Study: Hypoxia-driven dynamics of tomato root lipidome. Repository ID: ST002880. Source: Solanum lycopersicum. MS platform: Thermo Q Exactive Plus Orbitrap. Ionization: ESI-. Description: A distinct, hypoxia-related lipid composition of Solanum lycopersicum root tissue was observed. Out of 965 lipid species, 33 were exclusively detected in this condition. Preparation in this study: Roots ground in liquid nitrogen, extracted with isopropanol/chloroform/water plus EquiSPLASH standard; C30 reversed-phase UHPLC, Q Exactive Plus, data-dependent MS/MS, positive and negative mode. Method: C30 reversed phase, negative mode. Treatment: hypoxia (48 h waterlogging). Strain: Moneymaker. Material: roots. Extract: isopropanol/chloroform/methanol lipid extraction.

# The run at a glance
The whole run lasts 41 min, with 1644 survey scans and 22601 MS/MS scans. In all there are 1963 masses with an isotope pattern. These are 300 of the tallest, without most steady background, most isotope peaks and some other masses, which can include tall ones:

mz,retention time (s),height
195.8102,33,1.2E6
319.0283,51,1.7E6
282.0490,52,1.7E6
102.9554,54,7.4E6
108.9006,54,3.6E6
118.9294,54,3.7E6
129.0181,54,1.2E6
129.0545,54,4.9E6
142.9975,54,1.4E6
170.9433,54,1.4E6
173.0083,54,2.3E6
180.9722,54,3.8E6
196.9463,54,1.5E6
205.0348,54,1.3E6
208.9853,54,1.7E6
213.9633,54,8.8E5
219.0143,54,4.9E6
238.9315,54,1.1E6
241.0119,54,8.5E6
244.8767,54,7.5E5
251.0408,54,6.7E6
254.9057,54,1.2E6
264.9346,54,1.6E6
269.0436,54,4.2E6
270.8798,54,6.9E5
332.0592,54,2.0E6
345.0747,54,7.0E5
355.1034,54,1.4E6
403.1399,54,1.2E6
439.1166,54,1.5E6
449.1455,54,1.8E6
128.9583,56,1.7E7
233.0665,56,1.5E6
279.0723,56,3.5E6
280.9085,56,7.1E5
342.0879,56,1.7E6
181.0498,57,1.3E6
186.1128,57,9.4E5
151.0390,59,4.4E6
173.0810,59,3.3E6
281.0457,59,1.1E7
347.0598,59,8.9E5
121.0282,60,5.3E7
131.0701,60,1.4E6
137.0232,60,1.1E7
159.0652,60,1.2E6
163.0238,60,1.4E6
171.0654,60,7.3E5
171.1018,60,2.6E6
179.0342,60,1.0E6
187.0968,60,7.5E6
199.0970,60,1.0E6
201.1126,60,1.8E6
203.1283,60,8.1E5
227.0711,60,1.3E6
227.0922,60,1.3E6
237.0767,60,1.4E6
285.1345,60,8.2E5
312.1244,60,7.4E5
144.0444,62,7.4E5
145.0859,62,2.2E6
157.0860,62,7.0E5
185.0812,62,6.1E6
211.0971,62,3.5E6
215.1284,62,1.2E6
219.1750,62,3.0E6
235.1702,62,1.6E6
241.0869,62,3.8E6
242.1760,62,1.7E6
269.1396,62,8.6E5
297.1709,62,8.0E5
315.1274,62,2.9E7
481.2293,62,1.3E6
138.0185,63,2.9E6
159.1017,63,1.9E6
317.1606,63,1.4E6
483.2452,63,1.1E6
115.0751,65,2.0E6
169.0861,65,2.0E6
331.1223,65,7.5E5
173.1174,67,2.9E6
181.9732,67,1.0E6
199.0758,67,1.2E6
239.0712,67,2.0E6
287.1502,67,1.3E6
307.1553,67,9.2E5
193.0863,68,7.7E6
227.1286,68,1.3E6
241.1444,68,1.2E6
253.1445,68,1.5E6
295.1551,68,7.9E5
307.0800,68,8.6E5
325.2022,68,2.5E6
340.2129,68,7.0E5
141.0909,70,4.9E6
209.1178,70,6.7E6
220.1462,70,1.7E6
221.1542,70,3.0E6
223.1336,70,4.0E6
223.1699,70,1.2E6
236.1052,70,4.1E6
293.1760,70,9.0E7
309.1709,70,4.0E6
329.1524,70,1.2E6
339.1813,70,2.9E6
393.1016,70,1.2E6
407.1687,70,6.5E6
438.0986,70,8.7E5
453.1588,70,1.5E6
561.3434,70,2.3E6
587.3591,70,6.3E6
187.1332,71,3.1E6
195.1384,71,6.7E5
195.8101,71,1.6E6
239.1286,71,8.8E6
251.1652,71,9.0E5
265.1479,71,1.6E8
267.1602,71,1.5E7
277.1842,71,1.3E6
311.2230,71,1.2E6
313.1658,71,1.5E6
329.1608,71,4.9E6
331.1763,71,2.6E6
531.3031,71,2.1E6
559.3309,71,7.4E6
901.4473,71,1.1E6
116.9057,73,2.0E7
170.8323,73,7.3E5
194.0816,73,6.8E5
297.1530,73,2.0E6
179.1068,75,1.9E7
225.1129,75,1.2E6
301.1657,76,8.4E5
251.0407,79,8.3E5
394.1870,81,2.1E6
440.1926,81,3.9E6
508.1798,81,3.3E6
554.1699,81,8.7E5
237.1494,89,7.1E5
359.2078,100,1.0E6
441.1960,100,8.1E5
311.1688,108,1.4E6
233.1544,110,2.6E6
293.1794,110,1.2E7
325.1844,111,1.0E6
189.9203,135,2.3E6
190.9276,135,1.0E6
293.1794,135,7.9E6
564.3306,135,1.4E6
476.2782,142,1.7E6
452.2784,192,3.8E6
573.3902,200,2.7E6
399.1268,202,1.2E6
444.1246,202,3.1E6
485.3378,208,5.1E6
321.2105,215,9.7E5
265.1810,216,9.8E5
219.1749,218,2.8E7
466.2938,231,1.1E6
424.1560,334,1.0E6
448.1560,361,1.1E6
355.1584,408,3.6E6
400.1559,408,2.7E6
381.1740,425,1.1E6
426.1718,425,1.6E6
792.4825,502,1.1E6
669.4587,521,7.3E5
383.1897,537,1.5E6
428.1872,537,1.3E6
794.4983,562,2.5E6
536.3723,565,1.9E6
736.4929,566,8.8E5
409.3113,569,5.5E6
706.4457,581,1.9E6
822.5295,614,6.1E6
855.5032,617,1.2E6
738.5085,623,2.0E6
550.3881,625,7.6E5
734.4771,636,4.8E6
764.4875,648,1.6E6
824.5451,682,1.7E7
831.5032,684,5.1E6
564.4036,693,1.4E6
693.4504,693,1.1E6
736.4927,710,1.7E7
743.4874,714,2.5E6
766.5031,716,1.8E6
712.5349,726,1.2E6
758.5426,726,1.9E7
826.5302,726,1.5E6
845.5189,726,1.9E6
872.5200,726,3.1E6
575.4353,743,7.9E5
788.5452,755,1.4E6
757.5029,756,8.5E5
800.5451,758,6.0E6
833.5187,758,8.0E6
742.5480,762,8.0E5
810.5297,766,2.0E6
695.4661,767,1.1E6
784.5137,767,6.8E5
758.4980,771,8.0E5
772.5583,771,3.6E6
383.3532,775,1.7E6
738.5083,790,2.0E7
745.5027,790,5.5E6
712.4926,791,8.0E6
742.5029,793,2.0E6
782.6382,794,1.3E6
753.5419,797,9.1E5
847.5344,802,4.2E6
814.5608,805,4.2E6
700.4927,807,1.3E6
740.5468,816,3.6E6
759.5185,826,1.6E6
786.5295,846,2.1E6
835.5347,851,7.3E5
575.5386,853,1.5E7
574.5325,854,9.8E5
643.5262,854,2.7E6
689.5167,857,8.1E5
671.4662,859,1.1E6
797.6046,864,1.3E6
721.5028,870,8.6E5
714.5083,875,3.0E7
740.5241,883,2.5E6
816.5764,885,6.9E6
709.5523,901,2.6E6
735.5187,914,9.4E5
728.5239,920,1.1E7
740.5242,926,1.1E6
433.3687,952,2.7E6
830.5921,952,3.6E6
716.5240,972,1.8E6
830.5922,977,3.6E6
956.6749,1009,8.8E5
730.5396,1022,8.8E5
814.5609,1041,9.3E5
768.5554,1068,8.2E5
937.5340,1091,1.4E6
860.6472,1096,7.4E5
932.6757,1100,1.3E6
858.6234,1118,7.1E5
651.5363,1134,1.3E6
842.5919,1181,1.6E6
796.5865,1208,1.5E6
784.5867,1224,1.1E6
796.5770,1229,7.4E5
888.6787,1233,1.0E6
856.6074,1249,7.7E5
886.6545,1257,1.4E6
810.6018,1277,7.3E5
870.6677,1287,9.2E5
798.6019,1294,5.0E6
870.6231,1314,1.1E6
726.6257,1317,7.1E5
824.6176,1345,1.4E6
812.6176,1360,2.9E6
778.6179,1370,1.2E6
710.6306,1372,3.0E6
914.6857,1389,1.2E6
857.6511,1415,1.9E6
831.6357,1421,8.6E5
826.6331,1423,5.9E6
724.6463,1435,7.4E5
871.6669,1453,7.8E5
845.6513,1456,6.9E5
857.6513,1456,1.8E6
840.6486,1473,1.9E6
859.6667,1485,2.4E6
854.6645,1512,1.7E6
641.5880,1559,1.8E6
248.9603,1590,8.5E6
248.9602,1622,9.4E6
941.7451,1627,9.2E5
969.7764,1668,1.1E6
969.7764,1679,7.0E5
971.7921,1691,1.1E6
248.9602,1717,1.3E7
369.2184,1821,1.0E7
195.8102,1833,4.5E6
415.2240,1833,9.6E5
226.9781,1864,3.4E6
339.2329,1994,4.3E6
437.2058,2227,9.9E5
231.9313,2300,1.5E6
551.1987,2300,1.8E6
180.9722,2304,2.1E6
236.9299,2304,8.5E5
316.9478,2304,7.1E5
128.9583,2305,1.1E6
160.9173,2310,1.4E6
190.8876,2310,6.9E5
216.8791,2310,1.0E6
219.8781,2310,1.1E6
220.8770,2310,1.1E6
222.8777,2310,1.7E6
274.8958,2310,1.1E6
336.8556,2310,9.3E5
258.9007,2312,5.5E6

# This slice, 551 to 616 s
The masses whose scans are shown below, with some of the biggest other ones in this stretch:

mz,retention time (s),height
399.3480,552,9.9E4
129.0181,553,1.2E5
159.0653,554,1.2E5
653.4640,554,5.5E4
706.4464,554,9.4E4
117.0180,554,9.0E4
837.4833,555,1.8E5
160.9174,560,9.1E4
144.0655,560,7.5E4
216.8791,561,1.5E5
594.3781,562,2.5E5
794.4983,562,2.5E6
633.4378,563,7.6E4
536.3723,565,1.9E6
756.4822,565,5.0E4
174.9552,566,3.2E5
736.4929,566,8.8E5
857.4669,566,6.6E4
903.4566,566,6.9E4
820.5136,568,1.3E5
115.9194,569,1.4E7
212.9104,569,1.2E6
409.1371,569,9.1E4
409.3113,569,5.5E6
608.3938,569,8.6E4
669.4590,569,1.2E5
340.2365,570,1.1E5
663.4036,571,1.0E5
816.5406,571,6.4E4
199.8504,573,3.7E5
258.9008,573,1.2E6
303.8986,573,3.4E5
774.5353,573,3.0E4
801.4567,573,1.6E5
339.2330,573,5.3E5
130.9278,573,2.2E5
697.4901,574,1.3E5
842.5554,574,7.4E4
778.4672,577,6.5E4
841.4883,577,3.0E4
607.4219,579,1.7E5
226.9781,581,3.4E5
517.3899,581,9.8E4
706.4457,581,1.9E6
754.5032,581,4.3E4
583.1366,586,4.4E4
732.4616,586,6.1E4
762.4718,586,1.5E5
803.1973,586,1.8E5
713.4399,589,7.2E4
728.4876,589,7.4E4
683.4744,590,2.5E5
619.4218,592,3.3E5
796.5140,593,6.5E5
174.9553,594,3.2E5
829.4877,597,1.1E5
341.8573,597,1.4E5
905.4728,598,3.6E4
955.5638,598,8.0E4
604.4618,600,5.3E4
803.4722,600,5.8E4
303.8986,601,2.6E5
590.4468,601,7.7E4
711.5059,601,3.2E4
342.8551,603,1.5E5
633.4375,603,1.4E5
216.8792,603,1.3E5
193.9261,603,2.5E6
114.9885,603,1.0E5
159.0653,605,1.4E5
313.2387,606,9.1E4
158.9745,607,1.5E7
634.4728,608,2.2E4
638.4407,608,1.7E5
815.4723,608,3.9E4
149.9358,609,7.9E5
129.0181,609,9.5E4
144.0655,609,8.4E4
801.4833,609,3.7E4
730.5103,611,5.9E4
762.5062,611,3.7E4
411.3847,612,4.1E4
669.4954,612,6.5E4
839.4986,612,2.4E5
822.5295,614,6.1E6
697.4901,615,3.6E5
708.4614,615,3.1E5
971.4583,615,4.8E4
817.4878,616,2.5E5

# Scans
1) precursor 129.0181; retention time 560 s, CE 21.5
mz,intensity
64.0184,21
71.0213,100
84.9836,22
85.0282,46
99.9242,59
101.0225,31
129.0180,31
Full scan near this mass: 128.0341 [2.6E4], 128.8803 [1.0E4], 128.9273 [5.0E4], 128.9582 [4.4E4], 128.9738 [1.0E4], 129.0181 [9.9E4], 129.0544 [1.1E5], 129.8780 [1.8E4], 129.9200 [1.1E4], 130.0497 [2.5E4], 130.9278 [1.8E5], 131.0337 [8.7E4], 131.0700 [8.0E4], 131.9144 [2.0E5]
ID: Reads as inorganic or metal-containing ion. This scan alone may not settle the call. Estimated probability 0.78. The spectrum may be mixed.

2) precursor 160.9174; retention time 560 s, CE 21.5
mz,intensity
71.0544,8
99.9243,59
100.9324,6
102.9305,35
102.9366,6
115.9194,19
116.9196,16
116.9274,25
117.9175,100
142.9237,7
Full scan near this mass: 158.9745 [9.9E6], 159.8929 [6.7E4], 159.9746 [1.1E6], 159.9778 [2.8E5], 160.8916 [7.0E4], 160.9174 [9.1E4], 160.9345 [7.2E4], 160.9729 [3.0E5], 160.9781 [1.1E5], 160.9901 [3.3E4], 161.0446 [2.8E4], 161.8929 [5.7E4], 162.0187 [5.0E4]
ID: Reads as inorganic or metal-containing ion. Estimated probability 0.80. The spectrum may be mixed.

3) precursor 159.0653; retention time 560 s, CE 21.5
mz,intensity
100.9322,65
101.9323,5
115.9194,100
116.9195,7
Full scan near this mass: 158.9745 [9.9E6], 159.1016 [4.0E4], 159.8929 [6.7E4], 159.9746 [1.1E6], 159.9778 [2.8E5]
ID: Reads as inorganic or metal-containing ion. Estimated probability 0.80. The spectrum may be mixed.

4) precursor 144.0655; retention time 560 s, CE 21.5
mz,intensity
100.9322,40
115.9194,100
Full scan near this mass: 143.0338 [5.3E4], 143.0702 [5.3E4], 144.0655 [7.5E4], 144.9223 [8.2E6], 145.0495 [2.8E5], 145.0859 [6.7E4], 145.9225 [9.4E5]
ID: Reads as inorganic or metal-containing ion. Estimated probability 0.80.

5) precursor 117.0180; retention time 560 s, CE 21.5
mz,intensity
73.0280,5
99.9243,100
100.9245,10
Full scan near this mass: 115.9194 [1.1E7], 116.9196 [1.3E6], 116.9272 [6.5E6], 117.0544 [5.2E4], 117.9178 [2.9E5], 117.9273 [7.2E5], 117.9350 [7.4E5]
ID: Reads as inorganic or metal-containing ion. This scan alone may not settle the call. Estimated probability 0.78. The spectrum may be mixed.

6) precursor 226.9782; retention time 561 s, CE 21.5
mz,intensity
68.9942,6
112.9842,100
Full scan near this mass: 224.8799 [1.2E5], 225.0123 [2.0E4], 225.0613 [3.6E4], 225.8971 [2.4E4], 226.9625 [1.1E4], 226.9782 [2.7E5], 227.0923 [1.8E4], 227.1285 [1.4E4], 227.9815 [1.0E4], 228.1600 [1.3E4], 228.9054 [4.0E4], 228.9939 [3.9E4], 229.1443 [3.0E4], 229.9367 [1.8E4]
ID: Reads as inorganic or metal-containing ion. This scan alone may not settle the call. Estimated probability 0.78.

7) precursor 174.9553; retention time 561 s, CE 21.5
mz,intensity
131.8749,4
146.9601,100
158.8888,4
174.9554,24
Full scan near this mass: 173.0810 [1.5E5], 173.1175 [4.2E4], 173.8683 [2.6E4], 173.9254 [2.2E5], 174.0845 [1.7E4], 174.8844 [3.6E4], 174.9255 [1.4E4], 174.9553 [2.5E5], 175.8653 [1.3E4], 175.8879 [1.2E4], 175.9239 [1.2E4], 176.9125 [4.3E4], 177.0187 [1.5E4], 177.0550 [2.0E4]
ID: Reads as inorganic or metal-containing ion. Estimated probability 0.80.

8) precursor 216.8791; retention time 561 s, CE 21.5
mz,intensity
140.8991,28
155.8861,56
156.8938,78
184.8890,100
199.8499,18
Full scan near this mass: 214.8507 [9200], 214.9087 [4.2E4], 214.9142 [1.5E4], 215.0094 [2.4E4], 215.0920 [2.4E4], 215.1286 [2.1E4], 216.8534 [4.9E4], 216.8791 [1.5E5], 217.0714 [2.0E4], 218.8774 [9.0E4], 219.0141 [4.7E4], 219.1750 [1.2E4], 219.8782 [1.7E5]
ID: Reads as inorganic or metal-containing ion. Estimated probability 0.80.

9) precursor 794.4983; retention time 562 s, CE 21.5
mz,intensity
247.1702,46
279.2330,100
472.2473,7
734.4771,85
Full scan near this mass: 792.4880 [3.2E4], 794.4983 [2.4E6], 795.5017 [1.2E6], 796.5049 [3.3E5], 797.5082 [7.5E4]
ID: PC 16:4_18:2, C42H72NO8P, [M+HCOO]-; phosphatidylcholine by its class-specific fragments.
Peaks: 734.4771 C41H69NO8P- (C2H4O2 lost) | 472.2473 C23H39NO7P- | 279.2330 C18H31O2- | 247.1702 C16H23O2-

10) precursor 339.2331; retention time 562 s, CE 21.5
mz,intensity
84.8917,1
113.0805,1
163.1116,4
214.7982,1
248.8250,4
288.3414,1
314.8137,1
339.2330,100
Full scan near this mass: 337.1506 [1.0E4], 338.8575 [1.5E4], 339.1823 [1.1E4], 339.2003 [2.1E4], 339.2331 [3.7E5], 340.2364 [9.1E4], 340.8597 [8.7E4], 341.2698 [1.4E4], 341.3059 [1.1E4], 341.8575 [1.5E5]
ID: Ion formula probably C23H31O2-.

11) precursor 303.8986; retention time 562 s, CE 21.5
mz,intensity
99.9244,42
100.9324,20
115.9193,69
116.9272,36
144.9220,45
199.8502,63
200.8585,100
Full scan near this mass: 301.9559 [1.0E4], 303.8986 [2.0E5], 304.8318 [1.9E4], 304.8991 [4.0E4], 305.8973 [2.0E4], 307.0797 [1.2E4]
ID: Reads as inorganic or metal-containing ion. Estimated probability 0.80.

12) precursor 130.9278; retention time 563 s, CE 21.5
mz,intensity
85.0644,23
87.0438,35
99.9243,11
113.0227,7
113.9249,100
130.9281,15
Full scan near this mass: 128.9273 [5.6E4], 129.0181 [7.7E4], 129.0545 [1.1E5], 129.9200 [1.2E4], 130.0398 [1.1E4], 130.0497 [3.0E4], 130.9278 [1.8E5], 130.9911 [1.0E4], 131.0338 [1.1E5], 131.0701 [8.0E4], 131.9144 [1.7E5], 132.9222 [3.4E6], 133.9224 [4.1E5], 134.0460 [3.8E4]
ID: Reads as inorganic or metal-containing ion. Estimated probability 0.80. The spectrum may be mixed.

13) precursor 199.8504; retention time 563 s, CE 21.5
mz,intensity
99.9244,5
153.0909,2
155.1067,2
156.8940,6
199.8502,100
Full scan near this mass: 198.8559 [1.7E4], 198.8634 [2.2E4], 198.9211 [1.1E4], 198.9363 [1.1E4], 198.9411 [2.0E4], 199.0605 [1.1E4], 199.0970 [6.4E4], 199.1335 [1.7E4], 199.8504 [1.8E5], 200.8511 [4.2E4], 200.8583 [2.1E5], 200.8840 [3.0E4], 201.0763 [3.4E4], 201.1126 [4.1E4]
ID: Reads as inorganic or metal-containing ion. Estimated probability 0.65.

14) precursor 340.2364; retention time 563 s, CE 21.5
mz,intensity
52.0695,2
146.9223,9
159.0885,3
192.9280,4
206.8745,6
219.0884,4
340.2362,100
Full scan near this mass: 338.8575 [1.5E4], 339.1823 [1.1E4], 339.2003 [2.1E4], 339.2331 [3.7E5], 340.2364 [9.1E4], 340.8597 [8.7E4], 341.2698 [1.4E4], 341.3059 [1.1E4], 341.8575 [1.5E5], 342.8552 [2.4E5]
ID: Ion formula probably C23H31O2-. The selected precursor is its M+1 isotope peak.

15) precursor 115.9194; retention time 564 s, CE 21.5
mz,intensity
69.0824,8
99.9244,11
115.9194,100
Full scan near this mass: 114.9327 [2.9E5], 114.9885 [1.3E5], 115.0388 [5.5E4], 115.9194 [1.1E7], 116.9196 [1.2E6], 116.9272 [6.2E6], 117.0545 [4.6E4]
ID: Reads as inorganic or metal-containing ion. This scan alone may not settle the call. Estimated probability 0.78.

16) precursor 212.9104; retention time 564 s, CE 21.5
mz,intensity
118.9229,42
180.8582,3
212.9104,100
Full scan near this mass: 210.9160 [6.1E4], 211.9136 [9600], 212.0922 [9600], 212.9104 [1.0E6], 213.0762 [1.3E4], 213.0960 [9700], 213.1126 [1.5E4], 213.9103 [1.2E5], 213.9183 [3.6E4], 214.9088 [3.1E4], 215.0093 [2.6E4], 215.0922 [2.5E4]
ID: Reads as inorganic or metal-containing ion. Estimated probability 0.80.

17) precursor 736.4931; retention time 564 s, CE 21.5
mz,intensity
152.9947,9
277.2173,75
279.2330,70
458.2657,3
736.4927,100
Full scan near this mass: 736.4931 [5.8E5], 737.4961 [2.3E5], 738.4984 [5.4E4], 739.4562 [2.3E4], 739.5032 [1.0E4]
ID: C41H71NO8P-; most likely C41H72NO8P as [M-H]-. No structure assigned. Estimated probability 1.00. Likely class: Glycerophospholipids.
Peaks: 736.4927 C41H71NO8P- (precursor) | 279.2330 C18H31O2- | 277.2173 C18H29O2-

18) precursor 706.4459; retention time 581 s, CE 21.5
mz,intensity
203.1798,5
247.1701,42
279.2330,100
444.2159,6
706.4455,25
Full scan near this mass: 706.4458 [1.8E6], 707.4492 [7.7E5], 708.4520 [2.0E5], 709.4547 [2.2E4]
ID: Level 3: PE 16:4_18:2 | C39H66NO8P | [M-H]-.
Peaks: 706.4455 C39H65NO8P- (precursor) | 444.2159 C21H35NO7P- | 279.2330 C18H31O2- | 247.1701 C16H23O2- | 203.1798 C15H23-

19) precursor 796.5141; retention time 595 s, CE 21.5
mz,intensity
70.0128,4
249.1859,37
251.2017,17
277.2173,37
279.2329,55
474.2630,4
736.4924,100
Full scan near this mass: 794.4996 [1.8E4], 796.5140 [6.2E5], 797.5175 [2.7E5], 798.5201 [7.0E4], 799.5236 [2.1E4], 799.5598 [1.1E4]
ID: Level 3: PC 34:5 | C42H74NO8P | [M+HCOO]-.
Peaks: 736.4924 C41H71NO8P- (C2H4O2 lost) | 474.2630 C23H41NO7P- | 279.2329 C18H31O2- | 277.2173 C18H29O2- | 251.2017 C16H27O2- | 249.1859 C16H25O2-

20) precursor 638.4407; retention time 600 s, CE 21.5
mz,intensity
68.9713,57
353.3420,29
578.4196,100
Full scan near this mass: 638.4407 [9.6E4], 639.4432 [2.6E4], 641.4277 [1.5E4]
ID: Level 3: LPC 23:0 | C31H64NO7P | [M+HCOO]-.
Peaks: 578.4196 C30H61NO7P- (C2H4O2 lost) | 353.3420 C23H45O2-

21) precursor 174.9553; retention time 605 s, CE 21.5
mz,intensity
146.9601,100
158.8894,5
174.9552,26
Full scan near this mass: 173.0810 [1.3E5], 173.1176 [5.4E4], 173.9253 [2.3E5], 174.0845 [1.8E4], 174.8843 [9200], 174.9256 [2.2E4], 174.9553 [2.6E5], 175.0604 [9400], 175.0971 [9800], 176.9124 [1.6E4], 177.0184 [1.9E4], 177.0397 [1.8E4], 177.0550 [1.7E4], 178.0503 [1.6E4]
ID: Reads as inorganic or metal-containing ion. Estimated probability 0.80.

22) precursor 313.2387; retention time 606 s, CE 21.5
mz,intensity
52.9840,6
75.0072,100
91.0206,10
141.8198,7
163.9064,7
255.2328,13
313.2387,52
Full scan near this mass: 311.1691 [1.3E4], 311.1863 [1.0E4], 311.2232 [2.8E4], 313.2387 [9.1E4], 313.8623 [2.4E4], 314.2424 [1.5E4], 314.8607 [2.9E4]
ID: C18H33O4-; most likely C18H34O4 as [M-H]-. No structure assigned. Much of the strong signal is not assigned to this ion.

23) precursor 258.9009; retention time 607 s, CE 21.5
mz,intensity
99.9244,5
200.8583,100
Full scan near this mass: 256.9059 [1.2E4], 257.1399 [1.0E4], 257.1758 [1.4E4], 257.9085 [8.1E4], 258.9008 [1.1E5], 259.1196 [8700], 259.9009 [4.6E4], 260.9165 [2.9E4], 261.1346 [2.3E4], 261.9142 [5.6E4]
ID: Reads as inorganic or metal-containing ion. This scan alone may not settle the call. Estimated probability 0.78.

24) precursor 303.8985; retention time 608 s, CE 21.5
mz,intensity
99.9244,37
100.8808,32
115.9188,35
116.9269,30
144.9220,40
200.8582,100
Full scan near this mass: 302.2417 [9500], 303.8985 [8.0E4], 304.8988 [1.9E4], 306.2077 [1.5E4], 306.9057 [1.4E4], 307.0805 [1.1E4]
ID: Reads as inorganic or metal-containing ion. Estimated probability 0.80.

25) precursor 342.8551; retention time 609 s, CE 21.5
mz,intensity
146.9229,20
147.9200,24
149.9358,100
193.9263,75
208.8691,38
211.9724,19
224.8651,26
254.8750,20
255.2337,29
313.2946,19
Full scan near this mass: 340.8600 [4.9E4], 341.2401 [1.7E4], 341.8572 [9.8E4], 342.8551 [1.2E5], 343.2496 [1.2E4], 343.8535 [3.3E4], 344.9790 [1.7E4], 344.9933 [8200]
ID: Reads as inorganic or metal-containing ion. Estimated probability 0.80.

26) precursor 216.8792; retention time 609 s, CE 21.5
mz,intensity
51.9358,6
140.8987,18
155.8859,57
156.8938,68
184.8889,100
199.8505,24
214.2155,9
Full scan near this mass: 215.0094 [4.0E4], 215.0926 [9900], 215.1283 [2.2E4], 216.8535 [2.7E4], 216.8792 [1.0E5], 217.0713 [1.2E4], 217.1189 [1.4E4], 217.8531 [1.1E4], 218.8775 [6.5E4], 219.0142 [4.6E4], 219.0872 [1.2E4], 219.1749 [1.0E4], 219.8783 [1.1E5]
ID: Reads as inorganic or metal-containing ion. Estimated probability 0.80.

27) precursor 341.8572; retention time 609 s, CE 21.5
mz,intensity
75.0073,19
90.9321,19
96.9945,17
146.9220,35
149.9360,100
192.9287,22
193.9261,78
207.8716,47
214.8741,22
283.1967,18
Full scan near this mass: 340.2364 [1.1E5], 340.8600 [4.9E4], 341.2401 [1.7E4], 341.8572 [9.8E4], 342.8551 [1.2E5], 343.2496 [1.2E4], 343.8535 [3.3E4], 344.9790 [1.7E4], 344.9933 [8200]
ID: Reads as inorganic or metal-containing ion. Estimated probability 0.80.

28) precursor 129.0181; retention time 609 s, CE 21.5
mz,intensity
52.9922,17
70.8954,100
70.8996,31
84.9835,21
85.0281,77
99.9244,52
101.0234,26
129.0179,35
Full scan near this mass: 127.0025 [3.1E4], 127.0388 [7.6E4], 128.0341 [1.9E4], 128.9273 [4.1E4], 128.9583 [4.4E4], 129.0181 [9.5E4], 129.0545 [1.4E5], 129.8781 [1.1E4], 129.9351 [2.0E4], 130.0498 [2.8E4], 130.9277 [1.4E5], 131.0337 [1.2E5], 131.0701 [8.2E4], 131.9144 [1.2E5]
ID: Reads as inorganic or metal-containing ion. This scan alone may not settle the call. Estimated probability 0.78. The spectrum may be mixed.

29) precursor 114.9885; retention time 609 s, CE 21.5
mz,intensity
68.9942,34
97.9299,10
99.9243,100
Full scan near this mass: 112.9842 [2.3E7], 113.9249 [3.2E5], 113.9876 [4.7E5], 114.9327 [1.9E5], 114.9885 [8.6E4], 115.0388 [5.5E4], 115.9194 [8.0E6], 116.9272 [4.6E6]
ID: Reads as inorganic or metal-containing ion. This scan alone may not settle the call. Estimated probability 0.78. The spectrum may be mixed.

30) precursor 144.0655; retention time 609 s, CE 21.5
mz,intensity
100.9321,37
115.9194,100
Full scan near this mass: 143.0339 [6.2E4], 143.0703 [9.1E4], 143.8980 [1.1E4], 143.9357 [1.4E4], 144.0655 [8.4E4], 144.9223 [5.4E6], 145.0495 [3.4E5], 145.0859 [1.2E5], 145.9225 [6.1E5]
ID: Reads as inorganic or metal-containing ion. Estimated probability 0.80.

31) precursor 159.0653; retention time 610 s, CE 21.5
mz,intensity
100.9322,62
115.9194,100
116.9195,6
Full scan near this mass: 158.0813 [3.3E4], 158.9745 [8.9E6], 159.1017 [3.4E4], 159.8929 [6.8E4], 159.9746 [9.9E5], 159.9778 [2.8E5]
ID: Reads as inorganic or metal-containing ion. Estimated probability 0.80. The spectrum may be mixed.

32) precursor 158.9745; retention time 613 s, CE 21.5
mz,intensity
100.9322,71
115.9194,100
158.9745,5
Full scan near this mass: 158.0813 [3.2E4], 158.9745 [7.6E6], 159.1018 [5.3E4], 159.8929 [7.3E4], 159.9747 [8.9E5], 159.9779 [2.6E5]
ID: Reads as inorganic or metal-containing ion. Estimated probability 0.80.

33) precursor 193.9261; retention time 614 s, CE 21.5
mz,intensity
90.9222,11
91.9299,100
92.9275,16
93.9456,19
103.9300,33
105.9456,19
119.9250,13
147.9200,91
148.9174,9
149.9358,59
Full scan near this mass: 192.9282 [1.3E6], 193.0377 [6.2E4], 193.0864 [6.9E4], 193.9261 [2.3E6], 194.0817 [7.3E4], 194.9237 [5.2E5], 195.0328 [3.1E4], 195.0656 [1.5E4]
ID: Reads as inorganic or metal-containing ion. Estimated probability 0.80.

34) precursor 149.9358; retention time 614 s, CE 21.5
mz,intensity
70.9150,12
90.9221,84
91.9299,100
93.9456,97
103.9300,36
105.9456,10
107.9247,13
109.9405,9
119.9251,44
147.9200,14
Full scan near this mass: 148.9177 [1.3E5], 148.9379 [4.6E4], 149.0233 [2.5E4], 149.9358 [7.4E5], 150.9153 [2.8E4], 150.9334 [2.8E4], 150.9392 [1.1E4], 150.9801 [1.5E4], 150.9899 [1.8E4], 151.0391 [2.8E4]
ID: Reads as inorganic or metal-containing ion. Estimated probability 0.80.

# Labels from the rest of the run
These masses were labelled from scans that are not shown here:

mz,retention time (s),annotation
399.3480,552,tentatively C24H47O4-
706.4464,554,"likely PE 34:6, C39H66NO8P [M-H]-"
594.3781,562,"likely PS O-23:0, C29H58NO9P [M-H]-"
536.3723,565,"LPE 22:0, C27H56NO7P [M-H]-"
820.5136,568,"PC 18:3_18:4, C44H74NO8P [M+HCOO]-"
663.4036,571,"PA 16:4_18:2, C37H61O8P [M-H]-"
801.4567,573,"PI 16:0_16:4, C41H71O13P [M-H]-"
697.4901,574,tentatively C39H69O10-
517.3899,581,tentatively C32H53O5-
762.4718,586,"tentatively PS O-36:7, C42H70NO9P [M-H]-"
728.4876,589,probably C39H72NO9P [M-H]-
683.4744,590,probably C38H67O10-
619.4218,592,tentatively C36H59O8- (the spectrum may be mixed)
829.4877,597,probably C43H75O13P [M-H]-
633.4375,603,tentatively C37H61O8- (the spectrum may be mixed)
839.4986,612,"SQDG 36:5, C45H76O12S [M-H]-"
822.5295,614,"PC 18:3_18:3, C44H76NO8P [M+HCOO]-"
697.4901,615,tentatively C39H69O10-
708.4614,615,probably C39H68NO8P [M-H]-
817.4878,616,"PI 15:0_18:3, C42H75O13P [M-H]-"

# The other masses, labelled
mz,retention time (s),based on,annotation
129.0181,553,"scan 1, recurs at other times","probably an inorganic or metal-containing ion (perhaps background, or a peak's tail)"
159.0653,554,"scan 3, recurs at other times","probably an inorganic or metal-containing ion (perhaps background, or a peak's tail)"
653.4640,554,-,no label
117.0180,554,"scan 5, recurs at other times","probably an inorganic or metal-containing ion (perhaps background, or a peak's tail)"
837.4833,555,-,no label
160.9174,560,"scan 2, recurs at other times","probably an inorganic or metal-containing ion (perhaps background, or a peak's tail)"
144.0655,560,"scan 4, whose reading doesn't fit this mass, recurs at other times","no label (perhaps background, or a peak's tail)"
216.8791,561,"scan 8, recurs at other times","probably an inorganic or metal-containing ion (perhaps background, or a peak's tail)"
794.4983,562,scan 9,"PC 16:4_18:2, C42H72NO8P [M+HCOO]-"
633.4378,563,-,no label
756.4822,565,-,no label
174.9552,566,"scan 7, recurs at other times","probably an inorganic or metal-containing ion (perhaps background, or a peak's tail)"
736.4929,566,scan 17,probably C41H72NO8P [M-H]-
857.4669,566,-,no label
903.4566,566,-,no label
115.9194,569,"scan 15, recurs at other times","probably an inorganic or metal-containing ion (perhaps background, or a peak's tail)"
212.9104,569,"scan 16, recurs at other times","probably an inorganic or metal-containing ion (perhaps background, or a peak's tail)"
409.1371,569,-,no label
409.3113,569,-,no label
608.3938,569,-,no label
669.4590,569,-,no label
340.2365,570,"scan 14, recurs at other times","perhaps an isotope peak of C23H31O2- (perhaps background, or a peak's tail)"
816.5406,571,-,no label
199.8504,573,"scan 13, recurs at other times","probably an inorganic or metal-containing ion (perhaps background, or a peak's tail)"
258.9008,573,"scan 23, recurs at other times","probably an inorganic or metal-containing ion (perhaps background, or a peak's tail)"
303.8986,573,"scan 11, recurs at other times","probably an inorganic or metal-containing ion (perhaps background, or a peak's tail)"
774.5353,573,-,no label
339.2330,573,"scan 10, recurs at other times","tentatively C23H31O2- (perhaps background, or a peak's tail)"
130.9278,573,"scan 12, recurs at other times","probably an inorganic or metal-containing ion (perhaps background, or a peak's tail)"
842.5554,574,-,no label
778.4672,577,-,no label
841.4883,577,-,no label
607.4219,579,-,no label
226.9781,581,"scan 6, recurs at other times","probably an inorganic or metal-containing ion (perhaps background, or a peak's tail)"
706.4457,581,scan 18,"PE 16:4_18:2, C39H66NO8P [M-H]-"
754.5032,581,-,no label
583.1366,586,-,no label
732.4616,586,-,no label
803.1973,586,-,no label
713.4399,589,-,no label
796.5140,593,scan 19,"PC 34:5, C42H74NO8P [M+HCOO]-"
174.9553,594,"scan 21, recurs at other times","probably an inorganic or metal-containing ion (perhaps background, or a peak's tail)"
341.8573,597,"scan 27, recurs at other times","probably an inorganic or metal-containing ion (perhaps background, or a peak's tail)"
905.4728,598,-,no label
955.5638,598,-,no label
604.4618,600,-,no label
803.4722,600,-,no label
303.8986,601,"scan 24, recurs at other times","probably an inorganic or metal-containing ion (perhaps background, or a peak's tail)"
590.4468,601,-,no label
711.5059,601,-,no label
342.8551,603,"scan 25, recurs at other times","probably an inorganic or metal-containing ion (perhaps background, or a peak's tail)"
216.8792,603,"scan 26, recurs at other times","probably an inorganic or metal-containing ion (perhaps background, or a peak's tail)"
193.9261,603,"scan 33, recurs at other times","probably an inorganic or metal-containing ion (perhaps background, or a peak's tail)"
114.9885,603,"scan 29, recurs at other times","probably an inorganic or metal-containing ion (perhaps background, or a peak's tail)"
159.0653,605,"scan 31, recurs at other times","probably an inorganic or metal-containing ion (perhaps background, or a peak's tail)"
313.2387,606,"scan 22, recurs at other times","probably C18H34O4 [M-H]- (the spectrum may be mixed) (perhaps background, or a peak's tail)"
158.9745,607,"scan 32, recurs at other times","probably an inorganic or metal-containing ion (perhaps background, or a peak's tail)"
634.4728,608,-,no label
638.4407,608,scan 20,"LPC 23:0, C31H64NO7P [M+HCOO]-"
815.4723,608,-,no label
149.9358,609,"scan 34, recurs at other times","probably an inorganic or metal-containing ion (perhaps background, or a peak's tail)"
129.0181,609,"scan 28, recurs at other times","probably an inorganic or metal-containing ion (perhaps background, or a peak's tail)"
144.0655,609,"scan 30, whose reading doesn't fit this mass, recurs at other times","no label (perhaps background, or a peak's tail)"
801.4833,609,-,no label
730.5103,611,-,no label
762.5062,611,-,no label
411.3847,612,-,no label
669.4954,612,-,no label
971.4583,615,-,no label